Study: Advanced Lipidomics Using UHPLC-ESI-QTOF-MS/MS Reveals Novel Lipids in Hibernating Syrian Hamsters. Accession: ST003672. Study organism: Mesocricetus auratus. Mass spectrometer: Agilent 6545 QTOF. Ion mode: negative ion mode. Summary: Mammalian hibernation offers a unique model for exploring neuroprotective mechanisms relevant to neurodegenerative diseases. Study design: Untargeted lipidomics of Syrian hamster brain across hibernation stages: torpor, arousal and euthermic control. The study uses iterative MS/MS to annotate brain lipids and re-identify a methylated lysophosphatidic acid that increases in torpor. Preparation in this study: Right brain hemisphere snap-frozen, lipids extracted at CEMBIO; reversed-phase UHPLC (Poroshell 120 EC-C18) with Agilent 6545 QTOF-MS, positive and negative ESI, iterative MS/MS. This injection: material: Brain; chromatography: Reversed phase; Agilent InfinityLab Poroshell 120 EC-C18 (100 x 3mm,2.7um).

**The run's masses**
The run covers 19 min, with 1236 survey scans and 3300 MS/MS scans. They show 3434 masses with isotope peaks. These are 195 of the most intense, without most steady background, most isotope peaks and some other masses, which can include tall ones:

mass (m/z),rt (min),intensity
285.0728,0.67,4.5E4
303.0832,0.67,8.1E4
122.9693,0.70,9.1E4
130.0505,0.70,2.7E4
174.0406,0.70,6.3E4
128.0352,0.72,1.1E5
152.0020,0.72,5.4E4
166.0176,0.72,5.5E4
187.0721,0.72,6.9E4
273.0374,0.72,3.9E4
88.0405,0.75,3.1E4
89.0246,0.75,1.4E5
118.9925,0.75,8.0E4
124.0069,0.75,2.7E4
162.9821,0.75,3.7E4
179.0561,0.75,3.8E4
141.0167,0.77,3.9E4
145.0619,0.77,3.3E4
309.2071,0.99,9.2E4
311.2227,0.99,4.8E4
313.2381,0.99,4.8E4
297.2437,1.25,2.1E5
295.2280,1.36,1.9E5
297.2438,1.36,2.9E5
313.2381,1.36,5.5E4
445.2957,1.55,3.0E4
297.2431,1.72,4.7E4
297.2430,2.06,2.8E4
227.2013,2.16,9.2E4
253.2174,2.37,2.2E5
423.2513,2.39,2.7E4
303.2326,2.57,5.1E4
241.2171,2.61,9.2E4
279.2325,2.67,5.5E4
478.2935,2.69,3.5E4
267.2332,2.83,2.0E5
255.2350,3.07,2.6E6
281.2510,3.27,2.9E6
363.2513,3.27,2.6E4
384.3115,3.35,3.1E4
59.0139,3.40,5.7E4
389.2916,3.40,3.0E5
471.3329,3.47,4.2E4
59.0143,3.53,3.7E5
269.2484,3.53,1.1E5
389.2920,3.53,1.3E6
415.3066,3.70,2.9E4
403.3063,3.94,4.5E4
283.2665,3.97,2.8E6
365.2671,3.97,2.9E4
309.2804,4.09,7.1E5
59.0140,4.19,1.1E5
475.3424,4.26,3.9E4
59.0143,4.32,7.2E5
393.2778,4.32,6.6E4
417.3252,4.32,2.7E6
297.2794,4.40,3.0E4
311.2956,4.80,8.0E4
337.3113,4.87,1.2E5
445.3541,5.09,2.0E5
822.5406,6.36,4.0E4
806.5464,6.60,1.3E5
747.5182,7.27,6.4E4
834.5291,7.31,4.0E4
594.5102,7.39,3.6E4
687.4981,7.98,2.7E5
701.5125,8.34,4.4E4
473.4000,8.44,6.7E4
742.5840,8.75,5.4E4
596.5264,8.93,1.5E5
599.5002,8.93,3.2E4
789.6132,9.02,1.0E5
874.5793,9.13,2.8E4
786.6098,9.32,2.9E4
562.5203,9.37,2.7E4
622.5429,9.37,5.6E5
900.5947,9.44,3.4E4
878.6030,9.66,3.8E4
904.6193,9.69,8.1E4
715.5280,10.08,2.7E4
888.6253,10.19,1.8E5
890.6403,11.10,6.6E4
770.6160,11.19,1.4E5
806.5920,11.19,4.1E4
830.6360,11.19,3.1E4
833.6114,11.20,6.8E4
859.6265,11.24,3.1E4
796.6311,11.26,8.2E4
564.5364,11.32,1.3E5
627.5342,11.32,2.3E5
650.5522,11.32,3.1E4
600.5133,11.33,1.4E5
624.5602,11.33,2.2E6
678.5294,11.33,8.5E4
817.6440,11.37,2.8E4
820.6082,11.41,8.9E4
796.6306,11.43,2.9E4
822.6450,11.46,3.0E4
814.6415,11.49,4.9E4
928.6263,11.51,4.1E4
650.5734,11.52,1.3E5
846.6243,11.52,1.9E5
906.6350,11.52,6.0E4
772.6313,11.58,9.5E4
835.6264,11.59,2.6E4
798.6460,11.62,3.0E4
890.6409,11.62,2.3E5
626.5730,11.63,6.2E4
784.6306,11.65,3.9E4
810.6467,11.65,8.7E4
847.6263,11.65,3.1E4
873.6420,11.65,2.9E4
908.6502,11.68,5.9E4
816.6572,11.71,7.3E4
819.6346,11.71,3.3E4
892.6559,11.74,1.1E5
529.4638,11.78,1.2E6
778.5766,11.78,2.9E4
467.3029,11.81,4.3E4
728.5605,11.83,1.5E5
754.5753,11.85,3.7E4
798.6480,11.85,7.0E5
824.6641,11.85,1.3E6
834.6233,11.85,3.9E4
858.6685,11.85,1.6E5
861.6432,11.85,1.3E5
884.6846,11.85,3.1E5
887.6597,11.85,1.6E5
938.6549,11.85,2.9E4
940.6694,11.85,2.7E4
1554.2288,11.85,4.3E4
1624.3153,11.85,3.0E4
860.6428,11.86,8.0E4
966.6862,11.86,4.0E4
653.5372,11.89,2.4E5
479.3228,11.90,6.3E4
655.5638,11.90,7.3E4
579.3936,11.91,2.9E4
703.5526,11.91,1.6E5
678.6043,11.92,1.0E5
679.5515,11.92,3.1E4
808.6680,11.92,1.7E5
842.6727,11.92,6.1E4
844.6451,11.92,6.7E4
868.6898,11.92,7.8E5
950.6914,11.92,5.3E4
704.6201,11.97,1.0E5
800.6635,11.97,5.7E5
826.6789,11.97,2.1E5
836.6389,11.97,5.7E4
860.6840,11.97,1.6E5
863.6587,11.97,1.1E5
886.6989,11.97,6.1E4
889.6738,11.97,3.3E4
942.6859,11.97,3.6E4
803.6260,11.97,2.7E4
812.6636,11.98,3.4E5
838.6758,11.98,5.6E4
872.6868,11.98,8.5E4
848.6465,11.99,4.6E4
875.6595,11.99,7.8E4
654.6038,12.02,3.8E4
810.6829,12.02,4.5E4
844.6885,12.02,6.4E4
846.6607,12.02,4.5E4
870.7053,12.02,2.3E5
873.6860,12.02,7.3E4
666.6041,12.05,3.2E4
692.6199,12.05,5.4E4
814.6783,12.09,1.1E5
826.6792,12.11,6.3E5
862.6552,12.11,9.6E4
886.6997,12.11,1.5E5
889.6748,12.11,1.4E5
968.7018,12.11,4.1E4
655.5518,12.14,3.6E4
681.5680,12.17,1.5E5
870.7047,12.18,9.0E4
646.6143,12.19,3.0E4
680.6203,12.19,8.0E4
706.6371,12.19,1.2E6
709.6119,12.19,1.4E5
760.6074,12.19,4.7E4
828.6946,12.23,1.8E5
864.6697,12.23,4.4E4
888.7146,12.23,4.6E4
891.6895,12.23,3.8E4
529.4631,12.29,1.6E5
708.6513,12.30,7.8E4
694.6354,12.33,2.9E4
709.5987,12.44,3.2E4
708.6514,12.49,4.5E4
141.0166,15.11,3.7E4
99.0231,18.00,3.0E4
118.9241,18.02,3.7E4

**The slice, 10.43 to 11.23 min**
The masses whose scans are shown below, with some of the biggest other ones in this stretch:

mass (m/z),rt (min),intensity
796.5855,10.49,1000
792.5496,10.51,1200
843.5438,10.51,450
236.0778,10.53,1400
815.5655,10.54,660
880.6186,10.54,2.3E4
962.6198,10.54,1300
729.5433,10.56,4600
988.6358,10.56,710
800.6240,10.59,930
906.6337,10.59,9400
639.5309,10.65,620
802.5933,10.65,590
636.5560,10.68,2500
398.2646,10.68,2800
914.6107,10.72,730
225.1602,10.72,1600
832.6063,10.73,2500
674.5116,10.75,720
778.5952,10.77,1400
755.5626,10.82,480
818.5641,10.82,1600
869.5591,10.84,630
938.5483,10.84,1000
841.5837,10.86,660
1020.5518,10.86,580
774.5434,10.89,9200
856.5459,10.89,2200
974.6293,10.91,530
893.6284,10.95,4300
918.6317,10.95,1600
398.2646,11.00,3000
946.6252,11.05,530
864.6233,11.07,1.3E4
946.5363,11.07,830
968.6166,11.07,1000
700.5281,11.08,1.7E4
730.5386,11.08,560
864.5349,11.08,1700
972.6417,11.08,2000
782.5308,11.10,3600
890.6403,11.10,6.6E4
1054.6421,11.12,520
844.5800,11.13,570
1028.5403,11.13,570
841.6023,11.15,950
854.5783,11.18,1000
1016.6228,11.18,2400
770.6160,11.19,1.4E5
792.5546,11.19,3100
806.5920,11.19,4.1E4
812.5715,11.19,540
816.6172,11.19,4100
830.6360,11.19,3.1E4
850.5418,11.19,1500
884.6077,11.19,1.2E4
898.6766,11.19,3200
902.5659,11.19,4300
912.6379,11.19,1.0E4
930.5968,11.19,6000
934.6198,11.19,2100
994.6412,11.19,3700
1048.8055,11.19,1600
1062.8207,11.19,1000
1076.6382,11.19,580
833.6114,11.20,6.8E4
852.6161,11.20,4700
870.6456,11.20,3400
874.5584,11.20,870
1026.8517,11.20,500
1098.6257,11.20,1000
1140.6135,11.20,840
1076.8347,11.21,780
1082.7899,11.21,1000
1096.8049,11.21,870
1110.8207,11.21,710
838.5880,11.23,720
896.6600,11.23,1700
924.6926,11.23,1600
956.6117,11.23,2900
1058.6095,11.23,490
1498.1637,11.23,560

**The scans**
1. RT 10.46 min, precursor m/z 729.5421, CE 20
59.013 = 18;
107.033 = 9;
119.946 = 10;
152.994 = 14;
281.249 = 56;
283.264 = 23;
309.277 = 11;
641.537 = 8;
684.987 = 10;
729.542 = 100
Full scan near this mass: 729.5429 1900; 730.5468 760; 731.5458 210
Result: phosphatidic acid; PA 18:0_20:1; C41H79O8P; [M-H]-.
Peaks: 729.542 precursor | 283.264 C18H35O2- | 281.249 C18H33O2- | 59.013 C2H3O2-

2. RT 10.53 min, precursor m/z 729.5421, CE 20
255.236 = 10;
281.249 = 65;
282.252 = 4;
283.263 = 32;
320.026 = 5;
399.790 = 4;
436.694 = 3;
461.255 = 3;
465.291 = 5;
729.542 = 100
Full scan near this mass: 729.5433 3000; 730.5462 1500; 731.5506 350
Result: Ion C41H78O8P-, likely [M-H]- of C41H79O8P; structure open.
Peaks: 729.542 precursor | 283.263 C18H35O2- | 281.249 C18H33O2-
Ranked candidates for C41H79O8P [M-H]-: CCCCCCCCC=CCCCCCCCC(=O)OC(COC(=O)CCCCCCCCCCCCCCC)COP(=O)(O)OCCCC, p=0.15 | CCCCCCCCC=CCCCCCCCC(=O)OC(COC(=O)CCCCCCCCCCCCCCCCC)COP(=O)(O)OCC, p=0.09 | CCCCCCCCC=CCCCCCCCC(=O)OC(COC(=O)CCCCCCCCCCCCCCCCCC)COP(=O)(O)OC, p=0.06 | none of these, p=0.70

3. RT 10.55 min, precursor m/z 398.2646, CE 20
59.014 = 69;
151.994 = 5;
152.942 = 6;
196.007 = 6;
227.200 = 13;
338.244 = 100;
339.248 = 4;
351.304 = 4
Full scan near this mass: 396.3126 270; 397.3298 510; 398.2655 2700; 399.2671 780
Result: Losses from the precursor: C2H4O2 to 338.244. Low-mass fragments fit 59.014 C2H3O2-. Candidate ion formulas, none certain: C20H36N3O5- 0.30. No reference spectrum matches.

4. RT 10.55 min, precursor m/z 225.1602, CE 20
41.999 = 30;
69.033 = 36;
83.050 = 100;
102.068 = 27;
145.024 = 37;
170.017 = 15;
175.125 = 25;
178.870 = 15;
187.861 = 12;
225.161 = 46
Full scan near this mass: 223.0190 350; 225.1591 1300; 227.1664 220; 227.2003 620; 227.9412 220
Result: Ion C12H21N2O2-, likely [M-H]- of C12H22N2O2; structure open.

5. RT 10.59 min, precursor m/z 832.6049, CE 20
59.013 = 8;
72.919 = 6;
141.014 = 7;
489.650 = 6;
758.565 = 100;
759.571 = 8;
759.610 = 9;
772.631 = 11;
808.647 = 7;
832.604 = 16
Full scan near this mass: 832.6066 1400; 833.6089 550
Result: Tentatively the lipid PC 36:1 (C44H86NO8P, [M+HCOO]-).
Peaks: 832.604 precursor | 758.565 C42H81NO8P- | 59.013 C2H3O2-

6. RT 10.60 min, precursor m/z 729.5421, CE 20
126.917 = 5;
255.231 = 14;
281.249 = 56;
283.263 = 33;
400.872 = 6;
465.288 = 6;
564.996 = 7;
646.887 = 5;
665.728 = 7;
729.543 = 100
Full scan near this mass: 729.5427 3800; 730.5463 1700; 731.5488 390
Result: The ion is C41H78O8P-. Class: Glycerophospholipids.
Peaks: 729.543 precursor | 283.263 C18H35O2- | 281.249 C18H33O2-
Ranked candidates for C41H79O8P [M-H]-: CCCCCCCCC=CCCCCCCCC(=O)OC(COC(=O)CCCCCCCCCCCCCCC)COP(=O)(O)OCCCC, p=0.14 | CCCCCCCCC=CCCCCCCCC(=O)OC(COC(=O)CCCCCCCCCCCCCCCCC)COP(=O)(O)OCC, p=0.13 | none of these, p=0.73

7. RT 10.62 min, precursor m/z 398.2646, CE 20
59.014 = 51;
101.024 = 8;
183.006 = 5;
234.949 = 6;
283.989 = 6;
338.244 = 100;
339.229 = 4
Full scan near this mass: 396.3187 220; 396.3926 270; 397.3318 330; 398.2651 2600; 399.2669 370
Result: Tentative composition C20H36N3O5-.
Peaks: 339.229 C18H31N2O4- | 338.244 C18H32N3O3- | 101.024 C4H5O3- | 59.014 C2H3O2-

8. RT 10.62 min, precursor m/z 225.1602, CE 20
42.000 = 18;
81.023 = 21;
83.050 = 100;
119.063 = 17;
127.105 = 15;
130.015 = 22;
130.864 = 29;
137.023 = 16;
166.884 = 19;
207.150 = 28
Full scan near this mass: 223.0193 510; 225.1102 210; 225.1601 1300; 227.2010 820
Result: Ion C12H21N2O2-, likely [M-H]- of C12H22N2O2; structure open.

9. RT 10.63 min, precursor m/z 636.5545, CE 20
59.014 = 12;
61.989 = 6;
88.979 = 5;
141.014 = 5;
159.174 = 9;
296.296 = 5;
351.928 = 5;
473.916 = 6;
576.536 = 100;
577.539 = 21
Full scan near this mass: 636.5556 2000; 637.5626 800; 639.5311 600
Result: Tentative composition C39H74NO5-.
Peaks: 576.536 C37H70NO3- | 296.296 C19H38NO- | 59.014 C2H3O2-

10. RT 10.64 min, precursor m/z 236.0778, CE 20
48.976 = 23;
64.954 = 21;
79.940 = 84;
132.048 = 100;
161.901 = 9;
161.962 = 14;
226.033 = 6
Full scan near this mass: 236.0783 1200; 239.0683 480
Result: Candidate ion formulas, none certain: C9H18NO2S2- 0.39. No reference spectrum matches.

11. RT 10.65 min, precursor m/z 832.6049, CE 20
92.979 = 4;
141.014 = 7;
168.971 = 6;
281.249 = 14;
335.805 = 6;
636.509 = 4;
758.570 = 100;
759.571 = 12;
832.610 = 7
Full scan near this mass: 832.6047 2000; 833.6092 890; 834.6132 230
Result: Tentatively the lipid PC 36:1 (C44H86NO8P, [M+HCOO]-).
Peaks: 832.610 precursor | 758.570 C42H81NO8P- | 281.249 C18H33O2-

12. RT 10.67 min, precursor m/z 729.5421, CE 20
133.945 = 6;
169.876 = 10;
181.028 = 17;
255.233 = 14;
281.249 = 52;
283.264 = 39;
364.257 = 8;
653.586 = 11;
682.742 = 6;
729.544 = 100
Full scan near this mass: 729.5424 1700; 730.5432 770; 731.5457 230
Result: Ion C41H78O8P-, likely [M-H]- of C41H79O8P; structure open. Class: Glycerophospholipids.
Peaks: 729.544 precursor | 283.264 C18H35O2- | 281.249 C18H33O2- | 255.233 C16H31O2-
Ranked candidates for C41H79O8P [M-H]-: CCCCCCCCC=CCCCCCCCC(=O)OC(COC(=O)CCCCCCCCCCCCCCC)COP(=O)(O)OCCCC, p=0.14 | CCCCCCCCC=CCCCCCCCC(=O)OC(COC(=O)CCCCCCCCCCCCCCCCC)COP(=O)(O)OCC, p=0.09 | CCCCCCCCC=CCCCCCCCC(=O)OC(COC(=O)CCCCCCCCCCCCCCCCCC)COP(=O)(O)OC, p=0.06 | CCCCCCCCCC=CCCCCCCCC(=O)OC(COC(=O)CCCCCCCCCCCCCCCCC)COP(=O)(O)OC, p=0.05 | none of these, p=0.66

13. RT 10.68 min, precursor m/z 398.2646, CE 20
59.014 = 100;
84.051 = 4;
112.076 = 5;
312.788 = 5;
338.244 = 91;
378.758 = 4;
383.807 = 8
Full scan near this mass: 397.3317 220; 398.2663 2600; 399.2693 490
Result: Tentative composition C20H36N3O5-.
Peaks: 338.244 C18H32N3O3- | 112.076 C6H10NO- | 59.014 C2H3O2-

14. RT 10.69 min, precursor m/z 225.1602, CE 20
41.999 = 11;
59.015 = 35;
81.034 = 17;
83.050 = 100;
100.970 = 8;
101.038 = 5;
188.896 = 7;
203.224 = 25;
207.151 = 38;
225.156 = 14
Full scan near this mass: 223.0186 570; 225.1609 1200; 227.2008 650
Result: Tentative composition C12H21N2O2-. A better scan would help confirm this.
Peaks: 207.151 C12H19N2O- | 83.050 C5H7O- | 81.034 C5H5O- | 41.999 CNO-

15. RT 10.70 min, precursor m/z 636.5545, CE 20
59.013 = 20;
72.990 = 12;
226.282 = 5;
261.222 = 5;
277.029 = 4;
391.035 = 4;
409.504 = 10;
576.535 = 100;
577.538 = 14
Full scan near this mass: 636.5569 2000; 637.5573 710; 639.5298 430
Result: Tentatively the lipid Cer 37:2;O2 (C37H71NO3, [M+CH3COO]-).
Peaks: 576.535 C37H70NO3- | 261.222 C18H29O- | 59.013 C2H3O2-

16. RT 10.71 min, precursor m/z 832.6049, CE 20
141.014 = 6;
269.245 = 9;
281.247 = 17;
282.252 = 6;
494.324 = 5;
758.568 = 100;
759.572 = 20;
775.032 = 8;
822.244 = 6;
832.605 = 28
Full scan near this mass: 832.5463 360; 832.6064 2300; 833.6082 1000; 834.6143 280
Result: Likely the lipid PC 35:1 (C43H84NO8P, [M+CH3COO]-).
Peaks: 832.605 precursor | 758.568 C42H81NO8P- | 494.324 C24H49NO7P- | 281.247 C18H33O2-

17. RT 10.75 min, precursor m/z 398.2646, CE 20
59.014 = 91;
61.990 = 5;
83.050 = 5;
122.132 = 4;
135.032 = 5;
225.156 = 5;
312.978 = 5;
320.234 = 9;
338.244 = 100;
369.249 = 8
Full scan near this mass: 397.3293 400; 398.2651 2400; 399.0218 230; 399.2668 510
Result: Tentative composition C20H36N3O5-.
Peaks: 338.244 C18H32N3O3- | 320.234 C18H30N3O2- | 83.050 C5H7O- | 59.014 C2H3O2-

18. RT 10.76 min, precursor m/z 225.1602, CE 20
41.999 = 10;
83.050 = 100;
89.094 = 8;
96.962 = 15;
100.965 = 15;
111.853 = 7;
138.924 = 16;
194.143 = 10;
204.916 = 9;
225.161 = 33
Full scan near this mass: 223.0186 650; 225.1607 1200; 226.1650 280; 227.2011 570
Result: Tentative composition C12H21N2O2-.
Peaks: 225.161 precursor | 194.143 C11H18N2O-• | 83.050 C5H7O- | 41.999 CNO-

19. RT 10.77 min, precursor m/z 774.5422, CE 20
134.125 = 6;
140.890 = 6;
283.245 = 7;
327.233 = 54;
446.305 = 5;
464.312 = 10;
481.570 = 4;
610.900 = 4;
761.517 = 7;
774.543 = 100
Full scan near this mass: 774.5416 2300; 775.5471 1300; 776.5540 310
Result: Ion C45H77NO7P-, likely [M-H]- of C45H78NO7P; structure open.
Peaks: 774.543 precursor | 464.312 C23H47NO6P- | 327.233 C22H31O2-

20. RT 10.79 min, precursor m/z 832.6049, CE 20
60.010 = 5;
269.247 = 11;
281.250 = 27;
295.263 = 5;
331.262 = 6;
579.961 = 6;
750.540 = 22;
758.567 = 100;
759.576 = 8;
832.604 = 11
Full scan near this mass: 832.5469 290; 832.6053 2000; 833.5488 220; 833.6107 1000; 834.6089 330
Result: phosphatidylcholine; PC 17:0_18:1; C43H84NO8P; [M+CH3COO]-.
Peaks: 832.604 precursor | 758.567 C42H81NO8P- | 750.540 C43H77NO7P- | 331.262 C22H35O2- | 295.263 C19H35O2- | 269.247 C17H33O2-

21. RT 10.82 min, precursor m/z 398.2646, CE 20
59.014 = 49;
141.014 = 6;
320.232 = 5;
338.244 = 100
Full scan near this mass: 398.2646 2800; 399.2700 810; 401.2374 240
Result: Losses from the precursor: C2H4O2 to 338.244. Low-mass fragments fit 59.014 C2H3O2-. Candidate ion formulas, none certain: C20H36N3O5- 0.28. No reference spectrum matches.

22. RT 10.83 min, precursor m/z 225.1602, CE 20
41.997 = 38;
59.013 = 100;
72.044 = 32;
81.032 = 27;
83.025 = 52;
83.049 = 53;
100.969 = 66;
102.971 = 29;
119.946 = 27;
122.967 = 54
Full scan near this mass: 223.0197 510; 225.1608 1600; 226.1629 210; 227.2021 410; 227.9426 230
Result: The ion is C12H21N2O2-. Much of the strong signal is not assigned to this ion.

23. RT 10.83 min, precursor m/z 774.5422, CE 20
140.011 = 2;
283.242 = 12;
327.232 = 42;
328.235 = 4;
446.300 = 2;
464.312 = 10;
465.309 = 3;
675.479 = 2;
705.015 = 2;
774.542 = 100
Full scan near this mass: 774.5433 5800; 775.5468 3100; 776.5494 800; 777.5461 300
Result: The ion is C45H77NO7P-.
Peaks: 774.542 precursor | 464.312 C23H47NO6P- | 327.232 C22H31O2- | 283.242 C21H31- | 140.011 C2H7NO4P-

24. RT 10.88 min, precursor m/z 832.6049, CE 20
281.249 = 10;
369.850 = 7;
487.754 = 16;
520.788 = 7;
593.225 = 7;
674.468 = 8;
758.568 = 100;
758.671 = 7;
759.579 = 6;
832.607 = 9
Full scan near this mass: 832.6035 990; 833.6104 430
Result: Tentatively the lipid PC 36:1 (C44H86NO8P, [M+HCOO]-).
Peaks: 832.607 precursor | 758.568 C42H81NO8P- | 281.249 C18H33O2-

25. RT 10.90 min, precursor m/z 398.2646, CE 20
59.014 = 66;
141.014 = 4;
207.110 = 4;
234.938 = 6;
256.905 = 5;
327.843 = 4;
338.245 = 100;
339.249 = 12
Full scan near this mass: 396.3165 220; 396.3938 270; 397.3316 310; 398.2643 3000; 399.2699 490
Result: Losses from the precursor: C2H4O2 to 338.245. Low-mass fragments fit 59.014 C2H3O2-. Candidate ion formulas, none certain: C20H36N3O5- 0.28. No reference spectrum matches.

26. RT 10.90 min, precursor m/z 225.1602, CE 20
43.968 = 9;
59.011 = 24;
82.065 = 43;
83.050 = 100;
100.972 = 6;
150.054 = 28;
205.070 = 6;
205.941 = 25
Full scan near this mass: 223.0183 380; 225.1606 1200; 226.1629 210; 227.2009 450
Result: Ion C12H21N2O2-, likely [M-H]- of C12H22N2O2; structure open.
Peaks: 83.050 C5H7O- | 82.065 C5H8N-

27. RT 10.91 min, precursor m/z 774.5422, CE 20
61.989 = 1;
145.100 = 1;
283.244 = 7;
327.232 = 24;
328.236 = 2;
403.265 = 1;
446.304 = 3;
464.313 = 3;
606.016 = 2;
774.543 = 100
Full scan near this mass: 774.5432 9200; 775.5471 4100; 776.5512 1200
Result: The ion is C45H77NO7P-.
Peaks: 774.543 precursor | 464.313 C23H47NO6P- | 446.304 C23H45NO5P- | 403.265 C28H35O2- | 327.232 C22H31O2-

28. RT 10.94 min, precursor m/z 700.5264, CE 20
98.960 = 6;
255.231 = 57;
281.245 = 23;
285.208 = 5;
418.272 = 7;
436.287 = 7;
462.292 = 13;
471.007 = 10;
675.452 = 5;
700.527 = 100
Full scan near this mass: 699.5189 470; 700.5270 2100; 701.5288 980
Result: The ion is C39H75NO7P-.

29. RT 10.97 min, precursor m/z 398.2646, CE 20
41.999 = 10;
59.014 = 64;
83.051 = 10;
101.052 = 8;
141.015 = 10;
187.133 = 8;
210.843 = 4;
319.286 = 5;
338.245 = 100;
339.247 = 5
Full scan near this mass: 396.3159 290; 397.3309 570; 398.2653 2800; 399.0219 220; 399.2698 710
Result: Low-mass fragments fit 59.014 C2H3O2-. Candidate ion formulas, none certain: C20H36N3O5- 0.25. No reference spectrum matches.

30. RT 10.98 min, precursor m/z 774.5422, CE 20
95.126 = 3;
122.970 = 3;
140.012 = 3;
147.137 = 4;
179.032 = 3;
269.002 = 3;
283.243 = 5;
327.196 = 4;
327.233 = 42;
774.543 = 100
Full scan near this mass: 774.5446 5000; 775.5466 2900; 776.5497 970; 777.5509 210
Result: Ion C45H77NO7P-, likely [M-H]- of C45H78NO7P; structure open.
Peaks: 774.543 precursor | 327.233 C22H31O2- | 327.196 C21H27O3- | 283.243 C21H31- | 140.012 C2H7NO4P-

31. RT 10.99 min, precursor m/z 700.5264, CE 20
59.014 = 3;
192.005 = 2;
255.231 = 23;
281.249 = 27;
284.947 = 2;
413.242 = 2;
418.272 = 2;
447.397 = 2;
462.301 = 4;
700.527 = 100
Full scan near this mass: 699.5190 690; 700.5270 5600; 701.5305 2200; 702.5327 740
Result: Ion C39H75NO7P-, likely [M-H]- of C39H76NO7P; structure open.
Peaks: 700.527 precursor | 447.397 C26H56O3P- | 418.272 C21H41NO5P- | 281.249 C18H33O2- | 59.014 C2H3O2-

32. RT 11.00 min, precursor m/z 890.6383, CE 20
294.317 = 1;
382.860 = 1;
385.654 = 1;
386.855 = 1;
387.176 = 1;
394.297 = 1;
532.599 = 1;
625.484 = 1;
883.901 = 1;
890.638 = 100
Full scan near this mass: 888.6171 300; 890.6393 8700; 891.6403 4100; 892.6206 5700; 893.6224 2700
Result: Tentative composition C48H92NO11S-. A better scan would help confirm this.

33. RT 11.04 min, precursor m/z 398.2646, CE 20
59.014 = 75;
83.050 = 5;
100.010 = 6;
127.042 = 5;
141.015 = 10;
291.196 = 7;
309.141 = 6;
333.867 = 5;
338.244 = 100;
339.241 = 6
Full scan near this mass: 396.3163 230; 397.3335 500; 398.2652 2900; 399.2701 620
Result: Losses from the precursor: C2H4O2 to 338.244. Candidate ion formulas, none certain: C20H36N3O5- 0.51. Assuming C20H36N3O5-: assigned product ions: 338.244 C18H32N3O3-, 291.196 C18H27O3-, 83.050 C5H7O-, 59.014 C2H3O2-. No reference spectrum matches.

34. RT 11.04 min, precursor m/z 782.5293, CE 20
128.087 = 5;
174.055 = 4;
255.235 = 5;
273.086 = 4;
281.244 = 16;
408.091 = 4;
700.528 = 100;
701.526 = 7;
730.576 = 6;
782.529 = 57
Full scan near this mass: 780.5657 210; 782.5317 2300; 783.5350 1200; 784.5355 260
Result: Appears at about the same time as scan 31, and the two masses fit one molecule, C39H76NO7P, as [M-H]- there and [M-H+CH3COONa]- here. Going by this scan only: No formula scored well. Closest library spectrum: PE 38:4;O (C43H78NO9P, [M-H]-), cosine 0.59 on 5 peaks; too weak to name it.

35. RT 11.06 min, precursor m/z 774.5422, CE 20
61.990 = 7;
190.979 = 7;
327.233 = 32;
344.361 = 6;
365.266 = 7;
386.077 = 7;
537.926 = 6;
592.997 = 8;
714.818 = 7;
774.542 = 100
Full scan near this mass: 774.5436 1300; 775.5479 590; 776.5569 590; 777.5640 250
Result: Tentative composition C45H77NO7P-.

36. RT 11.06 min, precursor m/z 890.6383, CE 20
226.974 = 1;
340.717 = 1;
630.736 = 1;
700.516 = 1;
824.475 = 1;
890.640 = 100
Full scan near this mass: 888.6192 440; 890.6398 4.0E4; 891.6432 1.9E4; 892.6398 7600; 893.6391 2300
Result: Tentative composition C48H92NO11S-. A better scan would help confirm this.

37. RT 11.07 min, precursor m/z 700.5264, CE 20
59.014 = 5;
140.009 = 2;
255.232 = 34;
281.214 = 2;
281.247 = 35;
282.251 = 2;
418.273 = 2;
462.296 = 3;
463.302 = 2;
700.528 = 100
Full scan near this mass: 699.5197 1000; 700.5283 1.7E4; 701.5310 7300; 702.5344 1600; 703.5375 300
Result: The ion is C39H75NO7P-.
Peaks: 700.528 precursor | 418.273 C21H41NO5P- | 281.247 C18H33O2- | 255.232 C16H31O2- | 59.014 C2H3O2-

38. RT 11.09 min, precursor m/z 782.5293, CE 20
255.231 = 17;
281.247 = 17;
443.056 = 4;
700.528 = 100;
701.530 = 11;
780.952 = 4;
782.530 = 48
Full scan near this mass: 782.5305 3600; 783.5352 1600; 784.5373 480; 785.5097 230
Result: Appears at about the same time as scan 31, and together they fit one molecule, C39H76NO7P, as [M-H]- there and [M-H+CH3COONa]- here. Without that clue: No formula scored well. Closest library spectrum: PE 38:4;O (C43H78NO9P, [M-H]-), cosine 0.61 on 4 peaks; too weak to name it.

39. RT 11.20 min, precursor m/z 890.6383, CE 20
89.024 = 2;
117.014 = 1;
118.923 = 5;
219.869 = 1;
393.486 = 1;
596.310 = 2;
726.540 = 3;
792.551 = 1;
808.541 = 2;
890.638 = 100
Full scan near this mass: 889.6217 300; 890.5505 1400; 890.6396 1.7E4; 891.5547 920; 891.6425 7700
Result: Tentative composition C48H92NO11S-. A better scan would help confirm this.

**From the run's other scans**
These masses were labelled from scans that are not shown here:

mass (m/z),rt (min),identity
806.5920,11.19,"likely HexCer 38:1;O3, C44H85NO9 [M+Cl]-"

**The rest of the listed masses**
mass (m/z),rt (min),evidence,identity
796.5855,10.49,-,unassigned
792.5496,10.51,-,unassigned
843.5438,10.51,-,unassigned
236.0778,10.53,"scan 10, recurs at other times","unassigned (perhaps background, or a peak's tail)"
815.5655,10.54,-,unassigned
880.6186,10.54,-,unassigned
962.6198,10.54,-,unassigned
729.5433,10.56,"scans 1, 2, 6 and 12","PA 18:0_20:1, C41H79O8P [M-H]-"
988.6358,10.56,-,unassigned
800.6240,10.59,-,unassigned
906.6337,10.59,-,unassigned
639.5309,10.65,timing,probably [M+NO3]- of the molecule that gives 636.5560 (tentatively Cer 37:2;O2)
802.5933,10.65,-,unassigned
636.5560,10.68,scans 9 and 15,"tentatively Cer 37:2;O2, C37H71NO3 [M+CH3COO]-"
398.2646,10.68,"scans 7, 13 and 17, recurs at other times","tentatively C20H36N3O5- (perhaps background, or a peak's tail)"
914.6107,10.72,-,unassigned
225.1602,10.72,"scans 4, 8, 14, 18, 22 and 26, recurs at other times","probably C12H22N2O2 [M-H]- (perhaps background, or a peak's tail)"
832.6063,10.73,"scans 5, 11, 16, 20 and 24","likely PC 35:1, C43H84NO8P [M+CH3COO]-"
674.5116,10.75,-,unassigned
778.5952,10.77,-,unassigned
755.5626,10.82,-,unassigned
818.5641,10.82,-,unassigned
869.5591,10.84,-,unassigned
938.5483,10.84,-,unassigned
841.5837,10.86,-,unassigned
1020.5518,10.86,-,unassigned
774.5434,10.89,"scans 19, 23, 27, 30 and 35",probably C45H78NO7P [M-H]-
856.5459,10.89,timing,probably [M-H+CH3COONa]- of the molecule that gives 774.5434 (C45H78NO7P)
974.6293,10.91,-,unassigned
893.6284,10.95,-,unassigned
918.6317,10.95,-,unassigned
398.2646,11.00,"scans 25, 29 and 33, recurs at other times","unassigned (perhaps background, or a peak's tail)"
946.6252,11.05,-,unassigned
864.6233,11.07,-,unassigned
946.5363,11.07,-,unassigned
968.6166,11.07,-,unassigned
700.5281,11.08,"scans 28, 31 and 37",probably C39H76NO7P [M-H]-
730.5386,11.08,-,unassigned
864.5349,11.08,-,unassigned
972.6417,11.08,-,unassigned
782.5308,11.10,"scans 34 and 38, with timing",probably [M-H+CH3COONa]- of the molecule that gives 700.5281 (C39H76NO7P)
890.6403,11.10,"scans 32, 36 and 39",tentatively C48H92NO11S-
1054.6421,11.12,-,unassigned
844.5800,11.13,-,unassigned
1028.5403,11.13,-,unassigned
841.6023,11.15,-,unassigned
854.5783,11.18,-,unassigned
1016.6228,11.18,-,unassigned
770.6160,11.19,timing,probably [M-H]- of the molecule that gives 806.5920 (likely HexCer 38:1;O3)
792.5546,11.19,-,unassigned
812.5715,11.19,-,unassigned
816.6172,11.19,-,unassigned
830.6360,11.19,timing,probably [M+CH3COO]- of the molecule that gives 806.5920 (likely HexCer 38:1;O3)
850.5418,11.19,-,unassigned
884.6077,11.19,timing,probably [M+CF3COO]- of the molecule that gives 806.5920 (likely HexCer 38:1;O3)
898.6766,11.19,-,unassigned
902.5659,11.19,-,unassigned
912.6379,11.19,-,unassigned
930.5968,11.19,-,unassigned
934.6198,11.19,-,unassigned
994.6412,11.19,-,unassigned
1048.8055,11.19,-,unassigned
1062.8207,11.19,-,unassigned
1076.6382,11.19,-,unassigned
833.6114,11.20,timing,probably [M+NO3]- of the molecule that gives 806.5920 (likely HexCer 38:1;O3)
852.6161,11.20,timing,probably [M-H+CH3COONa]- of the molecule that gives 806.5920 (likely HexCer 38:1;O3)
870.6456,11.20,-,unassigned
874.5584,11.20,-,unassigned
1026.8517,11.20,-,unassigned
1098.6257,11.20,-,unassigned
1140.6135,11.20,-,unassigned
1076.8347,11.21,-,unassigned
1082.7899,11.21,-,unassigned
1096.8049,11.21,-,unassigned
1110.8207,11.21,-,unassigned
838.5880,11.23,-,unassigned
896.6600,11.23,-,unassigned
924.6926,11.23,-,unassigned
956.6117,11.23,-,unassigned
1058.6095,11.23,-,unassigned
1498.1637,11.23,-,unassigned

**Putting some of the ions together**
- At 10.68 min, 2 masses probably come from one molecule, tentatively Cer 37:2;O2 (C37H71NO3): 636.5560 [M+CH3COO]- and 639.5309 [M+NO3]-.
- At 10.89 min, 2 masses probably come from one molecule, C45H78NO7P: 774.5434 [M-H]- and 856.5459 [M-H+CH3COONa]-.
- At 11.08 min, 2 masses probably come from one molecule, C39H76NO7P: 700.5281 [M-H]- and 782.5308 [M-H+CH3COONa]-.
- At 11.19 min, 6 masses probably come from one molecule, likely HexCer 38:1;O3 (C44H85NO9): 806.5920 [M+Cl]-, 770.6160 [M-H]-, 830.6360 [M+CH3COO]-, 833.6114 [M+NO3]-, 852.6161 [M-H+CH3COONa]- and 884.6077 [M+CF3COO]-.